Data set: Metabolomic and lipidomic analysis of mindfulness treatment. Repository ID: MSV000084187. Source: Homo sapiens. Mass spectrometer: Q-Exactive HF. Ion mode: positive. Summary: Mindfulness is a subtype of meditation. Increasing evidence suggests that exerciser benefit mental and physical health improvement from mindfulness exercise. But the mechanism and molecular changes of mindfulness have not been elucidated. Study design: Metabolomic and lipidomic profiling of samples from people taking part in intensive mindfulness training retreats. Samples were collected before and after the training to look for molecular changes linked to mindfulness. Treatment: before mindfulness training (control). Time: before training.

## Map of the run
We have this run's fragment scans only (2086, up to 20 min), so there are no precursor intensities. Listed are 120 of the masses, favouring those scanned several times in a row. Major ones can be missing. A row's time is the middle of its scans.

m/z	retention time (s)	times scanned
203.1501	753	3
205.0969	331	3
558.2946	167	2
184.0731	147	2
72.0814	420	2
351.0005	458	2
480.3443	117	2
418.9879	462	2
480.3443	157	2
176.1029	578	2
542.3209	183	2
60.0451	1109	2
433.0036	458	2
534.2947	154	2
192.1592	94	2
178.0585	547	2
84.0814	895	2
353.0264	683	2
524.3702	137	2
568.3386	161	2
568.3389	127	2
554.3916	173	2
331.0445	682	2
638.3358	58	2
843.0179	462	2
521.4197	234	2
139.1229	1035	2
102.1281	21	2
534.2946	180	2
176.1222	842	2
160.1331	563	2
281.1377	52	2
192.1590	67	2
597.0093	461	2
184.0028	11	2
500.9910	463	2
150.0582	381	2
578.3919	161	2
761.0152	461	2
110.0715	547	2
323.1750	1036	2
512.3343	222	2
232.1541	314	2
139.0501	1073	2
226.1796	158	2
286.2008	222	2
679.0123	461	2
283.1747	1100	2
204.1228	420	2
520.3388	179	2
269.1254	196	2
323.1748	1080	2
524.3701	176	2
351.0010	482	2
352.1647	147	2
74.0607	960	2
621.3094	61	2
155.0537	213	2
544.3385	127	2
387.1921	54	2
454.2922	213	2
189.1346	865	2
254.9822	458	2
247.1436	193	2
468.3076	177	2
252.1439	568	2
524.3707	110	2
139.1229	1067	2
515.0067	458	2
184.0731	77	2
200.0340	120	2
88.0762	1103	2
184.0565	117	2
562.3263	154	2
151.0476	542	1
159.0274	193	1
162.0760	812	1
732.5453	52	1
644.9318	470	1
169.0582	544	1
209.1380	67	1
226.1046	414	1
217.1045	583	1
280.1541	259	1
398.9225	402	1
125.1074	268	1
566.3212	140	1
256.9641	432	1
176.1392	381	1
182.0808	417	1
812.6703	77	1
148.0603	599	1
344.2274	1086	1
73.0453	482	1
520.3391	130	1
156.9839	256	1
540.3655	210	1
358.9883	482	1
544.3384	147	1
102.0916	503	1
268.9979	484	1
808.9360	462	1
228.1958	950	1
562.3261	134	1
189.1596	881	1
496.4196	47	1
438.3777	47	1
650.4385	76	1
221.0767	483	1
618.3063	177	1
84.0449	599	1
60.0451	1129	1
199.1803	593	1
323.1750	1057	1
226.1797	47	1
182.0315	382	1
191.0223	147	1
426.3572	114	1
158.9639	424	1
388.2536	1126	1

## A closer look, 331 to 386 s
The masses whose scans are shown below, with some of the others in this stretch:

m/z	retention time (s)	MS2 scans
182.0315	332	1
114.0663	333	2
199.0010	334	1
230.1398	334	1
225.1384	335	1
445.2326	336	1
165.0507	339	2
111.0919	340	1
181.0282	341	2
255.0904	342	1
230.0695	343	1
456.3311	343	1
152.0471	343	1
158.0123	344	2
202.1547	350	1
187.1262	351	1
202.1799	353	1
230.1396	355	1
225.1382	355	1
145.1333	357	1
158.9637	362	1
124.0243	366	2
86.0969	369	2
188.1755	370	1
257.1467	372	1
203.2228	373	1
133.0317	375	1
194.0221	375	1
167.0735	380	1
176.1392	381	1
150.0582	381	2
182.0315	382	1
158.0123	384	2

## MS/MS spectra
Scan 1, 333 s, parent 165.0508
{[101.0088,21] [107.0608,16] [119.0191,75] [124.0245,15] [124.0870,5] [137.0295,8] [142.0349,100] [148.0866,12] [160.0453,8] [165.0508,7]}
Probably not a sample metabolite as such: magnesium adduct ion, MgC6H9N2O2+.

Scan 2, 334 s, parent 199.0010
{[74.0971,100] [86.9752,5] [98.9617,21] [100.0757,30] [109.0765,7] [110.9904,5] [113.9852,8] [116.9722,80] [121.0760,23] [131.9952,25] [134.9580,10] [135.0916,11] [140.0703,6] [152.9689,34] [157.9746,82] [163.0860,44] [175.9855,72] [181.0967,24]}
Reads as inorganic or metal-containing ion.

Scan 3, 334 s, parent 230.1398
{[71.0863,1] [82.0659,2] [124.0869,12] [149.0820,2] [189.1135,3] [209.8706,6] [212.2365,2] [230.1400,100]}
The ion is C12H16N5+. Class: Diazines. A better scan would help confirm this.
Peaks:
71.0863 = C5H11+
82.0659 = C5H8N+
124.0869 = C6H10N3+
149.0820 = C7H9N4+ (C5H7N lost)
189.1135 = C10H13N4+ (C2H3N lost)
230.1400 = precursor

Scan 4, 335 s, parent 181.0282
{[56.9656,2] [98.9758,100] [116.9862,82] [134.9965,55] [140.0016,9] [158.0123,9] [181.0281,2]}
Probably not a sample metabolite as such: calcium adduct ion, CaC6H9N2O2+.

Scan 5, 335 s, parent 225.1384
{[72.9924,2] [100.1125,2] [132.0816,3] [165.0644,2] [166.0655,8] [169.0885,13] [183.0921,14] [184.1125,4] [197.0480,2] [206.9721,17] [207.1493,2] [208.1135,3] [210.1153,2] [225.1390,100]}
Ion C15H17N2+, likely [M+H]+ of C15H16N2; structure open.
Peaks:
132.0816 = C9H10N+ (C6H7N lost)
166.0655 = C12H8N+ (C3H9N lost)
169.0885 = C12H11N+•
183.0921 = C12H11N2+ (C3H6 lost)
184.1125 = C13H14N+ (C2H3N lost)
208.1135 = C15H14N+ (NH3 lost)
210.1153 = C14H14N2+•
225.1390 = precursor

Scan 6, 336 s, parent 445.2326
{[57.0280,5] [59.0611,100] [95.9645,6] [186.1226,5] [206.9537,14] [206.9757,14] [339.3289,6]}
Best ion formula, uncertain: C24H33N2O6+.
Peaks:
59.0611 = C2H7N2+

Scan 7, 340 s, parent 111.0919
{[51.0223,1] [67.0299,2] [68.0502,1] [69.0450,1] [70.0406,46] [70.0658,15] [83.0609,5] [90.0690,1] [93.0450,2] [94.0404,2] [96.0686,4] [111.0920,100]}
Best ion formula, uncertain: C6H11N2+.

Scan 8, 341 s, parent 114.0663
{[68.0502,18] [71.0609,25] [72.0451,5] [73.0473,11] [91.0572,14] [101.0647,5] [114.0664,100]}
Neutral losses: HNCO to 71.0609. By mass alone: 72.0451 C3H6NO+, 71.0609 C3H7N2+, 68.0502 C4H6N+. No confident formula. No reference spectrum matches.

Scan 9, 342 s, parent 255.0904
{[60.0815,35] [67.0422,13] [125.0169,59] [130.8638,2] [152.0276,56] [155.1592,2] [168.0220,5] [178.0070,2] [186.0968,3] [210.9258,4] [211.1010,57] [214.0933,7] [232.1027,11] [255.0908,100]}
Neutral losses: CO2 to 211.1010. By mass alone: 60.0815 C3H10N+. Ranked ion formulas (unconfirmed): C10H15N4O2S+ 0.32. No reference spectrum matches.

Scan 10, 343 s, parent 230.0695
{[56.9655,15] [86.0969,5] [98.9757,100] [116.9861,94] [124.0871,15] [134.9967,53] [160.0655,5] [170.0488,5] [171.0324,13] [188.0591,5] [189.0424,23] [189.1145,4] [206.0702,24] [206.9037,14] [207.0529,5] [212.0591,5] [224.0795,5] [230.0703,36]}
Probably not a sample metabolite as such: calcium adduct ion, CaC8H16NO4+.

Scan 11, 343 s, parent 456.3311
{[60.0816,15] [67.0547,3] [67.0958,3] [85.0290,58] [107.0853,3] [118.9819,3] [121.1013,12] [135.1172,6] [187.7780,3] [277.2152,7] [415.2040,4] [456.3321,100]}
Lipid: CAR 18:2;O2 (C25H45NO6, [M+H]+).
Peaks:
60.0816 = C3H10N+
67.0547 = C5H7+
85.0290 = C4H5O2+
107.0853 = C8H11+
121.1013 = C9H13+
135.1172 = C10H15+
456.3321 = precursor

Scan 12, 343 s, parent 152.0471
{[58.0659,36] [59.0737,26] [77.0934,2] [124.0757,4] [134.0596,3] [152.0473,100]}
By mass alone: 58.0659 C3H8N+. Ranked ion formulas (unconfirmed): C4H11NO3P+ 0.15. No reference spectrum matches.

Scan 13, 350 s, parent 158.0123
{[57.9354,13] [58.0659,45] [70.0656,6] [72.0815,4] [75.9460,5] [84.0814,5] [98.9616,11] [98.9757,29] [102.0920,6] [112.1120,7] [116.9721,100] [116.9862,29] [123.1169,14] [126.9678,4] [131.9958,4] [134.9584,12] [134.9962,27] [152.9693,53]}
Reads as inorganic or metal-containing ion.

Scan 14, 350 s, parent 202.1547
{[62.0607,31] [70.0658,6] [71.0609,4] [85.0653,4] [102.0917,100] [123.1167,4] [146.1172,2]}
Best ion formula, uncertain: C9H20N3O2+.
Peaks:
62.0607 = C2H8NO+
70.0658 = C4H8N+
102.0917 = C5H12NO+

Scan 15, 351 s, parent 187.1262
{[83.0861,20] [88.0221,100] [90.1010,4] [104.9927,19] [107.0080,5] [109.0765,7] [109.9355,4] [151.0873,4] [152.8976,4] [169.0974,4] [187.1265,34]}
Tentatively 3-cyclohexyl-1,1-dimethylthiourea, CN(C)C(=S)NC1CCCCC1 or a related isomer (C9H18N2S, [M+H]+).
Ranked candidates for C9H18N2S [M+H]+:
3-cyclohexyl-1,1-dimethylthiourea, CN(C)C(=S)NC1CCCCC1, p=0.41
something else, p=0.59
Peaks:
83.0861 = C6H11+
88.0221 = C3H6NS+ (C6H13N lost)
109.0765 = C6H9N2+
187.1265 = precursor

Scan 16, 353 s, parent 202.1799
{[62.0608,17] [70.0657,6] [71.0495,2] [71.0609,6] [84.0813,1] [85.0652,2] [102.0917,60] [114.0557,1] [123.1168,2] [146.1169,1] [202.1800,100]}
Tentatively 4-Hydroxy-1-(2-hydroxyethyl)-2,2,6,6-tetramethylpiperidine, CC1(C)CC(O)CC(C)(C)N1CCO or a related isomer (C11H23NO2, [M+H]+). Class: Piperidines.
Ranked candidates for C11H23NO2 [M+H]+:
4-Hydroxy-1-(2-hydroxyethyl)-2,2,6,6-tetramethylpiperidine, CC1(C)CC(O)CC(C)(C)N1CCO, p=0.39
1-(2-hydroxyethyl)-2,2,5,6-tetramethylpiperidin-4-ol, CC1C(O)CC(C)(C)N(CCO)C1C, p=0.04
1-(2-hydroxyethyl)-2,2,5,5-tetramethylpiperidin-4-ol, CC1(C)CN(CCO)C(C)(C)CC1O, p=0.04
something else, p=0.53
Peaks:
62.0608 = C2H8NO+
70.0657 = C4H8N+
102.0917 = C5H12NO+
202.1800 = precursor

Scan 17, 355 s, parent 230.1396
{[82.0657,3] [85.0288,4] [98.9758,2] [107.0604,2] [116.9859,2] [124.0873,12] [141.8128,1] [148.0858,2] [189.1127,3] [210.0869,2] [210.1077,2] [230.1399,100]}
Best ion formula, uncertain: C12H16N5+.

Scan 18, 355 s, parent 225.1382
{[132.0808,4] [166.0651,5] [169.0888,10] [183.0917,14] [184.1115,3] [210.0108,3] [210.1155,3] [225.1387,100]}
Ion C15H17N2+, likely [M+H]+ of C15H16N2; structure open.
Peaks:
132.0808 = C9H10N+ (C6H7N lost)
166.0651 = C12H8N+ (C3H9N lost)
169.0888 = C12H11N+•
183.0917 = C12H11N2+ (C3H6 lost)
210.1155 = C14H14N2+•
225.1387 = precursor

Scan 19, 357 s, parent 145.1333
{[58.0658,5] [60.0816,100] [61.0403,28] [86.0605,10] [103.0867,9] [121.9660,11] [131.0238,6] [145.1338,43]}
Tentatively 1,3-Dipropan-2-ylurea, CC(C)NC(=O)NC(C)C or a related isomer (C7H16N2O, [M+H]+). Class: Organic carbonic acids and derivatives.
Ranked candidates for C7H16N2O [M+H]+:
1,3-Dipropan-2-ylurea, CC(C)NC(=O)NC(C)C, p=0.40
something else, p=0.60
Peaks:
58.0658 = C3H8N+ (C4H9NO lost)
60.0816 = C3H10N+ (C4H7NO lost)
86.0605 = C4H8NO+ (C3H9N lost)
103.0867 = C4H11N2O+ (C3H6 lost)
145.1338 = precursor

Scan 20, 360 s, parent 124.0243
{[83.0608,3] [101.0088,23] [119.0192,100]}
Probably not a sample metabolite as such: magnesium adduct ion, MgC4H6NO2+. A better scan would help confirm this.

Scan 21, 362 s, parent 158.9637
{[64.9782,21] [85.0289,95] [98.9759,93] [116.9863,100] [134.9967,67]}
Reads as salt cluster ion.

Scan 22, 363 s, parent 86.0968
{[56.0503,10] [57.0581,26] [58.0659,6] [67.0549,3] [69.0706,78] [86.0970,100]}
Ion C5H12N+, likely [M+H]+ of C5H11N; structure open.
Peaks:
56.0503 = C3H6N+ (C2H6 lost)
58.0659 = C3H8N+ (C2H4 lost)
69.0706 = C5H9+ (NH3 lost)
86.0970 = precursor

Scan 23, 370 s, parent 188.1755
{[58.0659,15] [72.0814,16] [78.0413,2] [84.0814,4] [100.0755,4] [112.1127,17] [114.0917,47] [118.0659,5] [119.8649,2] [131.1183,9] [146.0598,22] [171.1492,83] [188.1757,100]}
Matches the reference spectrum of N8-Acetylspermidine. Formula C9H21N3O, ion [M+H]+, structure CC(O)=NCCCCNCCCN. Stereochemistry is not determined. (Organic acids and derivatives > Carboximidic acids and derivatives).
Peaks:
58.0659 = C3H8N+
72.0814 = C4H10N+
84.0814 = C5H10N+
100.0755 = C5H10NO+ (C4H12N2 lost)
112.1127 = C7H14N+ (C2H8N2O lost)
114.0917 = C6H12NO+ (C3H10N2 lost)
131.1183 = C6H15N2O+ (C3H7N lost)
171.1492 = C9H19N2O+ (NH3 lost)
188.1757 = precursor

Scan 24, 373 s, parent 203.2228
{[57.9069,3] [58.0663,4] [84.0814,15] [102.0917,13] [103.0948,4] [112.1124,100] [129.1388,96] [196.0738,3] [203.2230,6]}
Best ion formula, uncertain: C10H27N4+. This spectrum alone may not be enough to confirm it.

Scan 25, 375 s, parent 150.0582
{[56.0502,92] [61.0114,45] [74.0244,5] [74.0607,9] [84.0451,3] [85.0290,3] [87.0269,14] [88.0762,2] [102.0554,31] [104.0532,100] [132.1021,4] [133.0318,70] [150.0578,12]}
C5H11NO2S, seen as [M+H]+. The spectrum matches Methionine, CSCCC(N)C(=O)O (MSI level 2). Belongs to Organic acids and derivatives / Carboxylic acids and derivatives.
Peaks:
56.0502 = C3H6N+ (C2H6O2S lost)
61.0114 = C2H5S+ (C3H7NO2 lost)
74.0244 = C2H4NO2+ (C3H8S lost)
74.0607 = C3H8NO+ (C2H4OS lost)
84.0451 = C4H6NO+
85.0290 = C4H5O2+
87.0269 = C4H7S+ (CH5NO2 lost)
102.0554 = C4H8NO2+ (CH4S lost)
104.0532 = C4H10NS+ (CH2O2 lost)
133.0318 = C5H9O2S+ (NH3 lost)
150.0578 = precursor

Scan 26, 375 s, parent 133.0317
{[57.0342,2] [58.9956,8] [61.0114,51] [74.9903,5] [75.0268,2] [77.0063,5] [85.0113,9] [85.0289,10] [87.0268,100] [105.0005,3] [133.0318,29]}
The ion is C5H9O2S+. Class: Lactones.
Peaks:
58.9956 = C2H3S+ (C3H6O2 lost)
61.0114 = C2H5S+ (C3H4O2 lost)
74.9903 = C2H3OS+ (C3H6O lost)
77.0063 = C2H5OS+ (C3H4O lost)
85.0113 = C4H5S+ (CH4O2 lost)
85.0289 = C4H5O2+ (CH4S lost)
87.0268 = C4H7S+ (CH2O2 lost)
133.0318 = precursor

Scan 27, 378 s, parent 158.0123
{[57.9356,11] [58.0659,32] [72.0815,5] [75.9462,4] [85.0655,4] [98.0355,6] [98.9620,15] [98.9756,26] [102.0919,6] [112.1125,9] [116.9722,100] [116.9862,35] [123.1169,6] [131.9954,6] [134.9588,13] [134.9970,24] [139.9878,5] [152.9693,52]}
Reads as inorganic or metal-containing ion.

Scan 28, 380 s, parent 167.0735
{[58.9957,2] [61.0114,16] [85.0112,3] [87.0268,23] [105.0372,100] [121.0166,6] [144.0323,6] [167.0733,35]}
[M+H]+ of C6H14O3S, probably 2-[2-(2-hydroxyethylsulfanyl)ethoxy]ethanol, OCCOCCSCCO.
Ranked candidates for C6H14O3S [M+H]+:
2-[2-(2-hydroxyethylsulfanyl)ethoxy]ethanol, OCCOCCSCCO, p=0.71
something else, p=0.29
Peaks:
61.0114 = C2H5S+
87.0268 = C4H7S+
105.0372 = C4H9OS+ (C2H6O2 lost)
167.0733 = precursor

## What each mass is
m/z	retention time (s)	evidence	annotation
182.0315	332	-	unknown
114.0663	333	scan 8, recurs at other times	unknown (perhaps background, or a peak's tail)
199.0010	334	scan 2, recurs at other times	probably an inorganic or metal-containing ion (perhaps background, or a peak's tail)
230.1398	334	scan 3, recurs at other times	probably C12H16N5+ (perhaps background, or a peak's tail)
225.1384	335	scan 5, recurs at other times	probably C15H16N2 [M+H]+ (perhaps background, or a peak's tail)
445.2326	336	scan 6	tentatively C24H33N2O6+
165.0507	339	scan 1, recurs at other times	probably a magnesium adduct ion (perhaps background, or a peak's tail)
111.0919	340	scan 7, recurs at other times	tentatively C6H11N2+ (perhaps background, or a peak's tail)
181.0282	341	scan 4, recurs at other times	probably a calcium adduct ion (perhaps background, or a peak's tail)
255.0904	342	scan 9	unknown
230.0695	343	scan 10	probably a calcium adduct ion
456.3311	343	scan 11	CAR 18:2;O2, C25H45NO6 [M+H]+
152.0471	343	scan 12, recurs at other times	unknown (perhaps background, or a peak's tail)
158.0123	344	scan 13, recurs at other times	probably an inorganic or metal-containing ion (perhaps background, or a peak's tail)
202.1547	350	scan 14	tentatively C9H20N3O2+
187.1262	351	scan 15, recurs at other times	tentatively 3-cyclohexyl-1,1-dimethylthiourea or an isomer, C9H18N2S [M+H]+ (perhaps background, or a peak's tail)
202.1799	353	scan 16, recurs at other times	tentatively 4-Hydroxy-1-(2-hydroxyethyl)-2,2,6,6-tetramethylpiperidine or an isomer, C11H23NO2 [M+H]+, usually a lab contaminant (perhaps background, or a peak's tail)
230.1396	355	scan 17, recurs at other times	tentatively C12H16N5+ (perhaps background, or a peak's tail)
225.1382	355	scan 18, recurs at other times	probably C15H16N2 [M+H]+ (perhaps background, or a peak's tail)
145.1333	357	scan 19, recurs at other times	tentatively 1,3-Dipropan-2-ylurea or an isomer, C7H16N2O [M+H]+, usually a lab contaminant (perhaps background, or a peak's tail)
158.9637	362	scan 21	probably a salt cluster ion
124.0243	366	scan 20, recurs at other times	probably a magnesium adduct ion (perhaps background, or a peak's tail)
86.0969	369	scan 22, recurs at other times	probably C5H11N [M+H]+ (perhaps background, or a peak's tail)
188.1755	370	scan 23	putatively N8-Acetylspermidine, C9H21N3O [M+H]+
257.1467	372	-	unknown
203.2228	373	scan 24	tentatively C10H27N4+
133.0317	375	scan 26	C5H9O2S+
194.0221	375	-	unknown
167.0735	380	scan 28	likely 2-[2-(2-hydroxyethylsulfanyl)ethoxy]ethanol, C6H14O3S [M+H]+, usually a lab contaminant
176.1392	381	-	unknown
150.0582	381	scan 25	putatively Methionine, C5H11NO2S [M+H]+
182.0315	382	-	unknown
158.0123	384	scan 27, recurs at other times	probably an inorganic or metal-containing ion (perhaps background, or a peak's tail)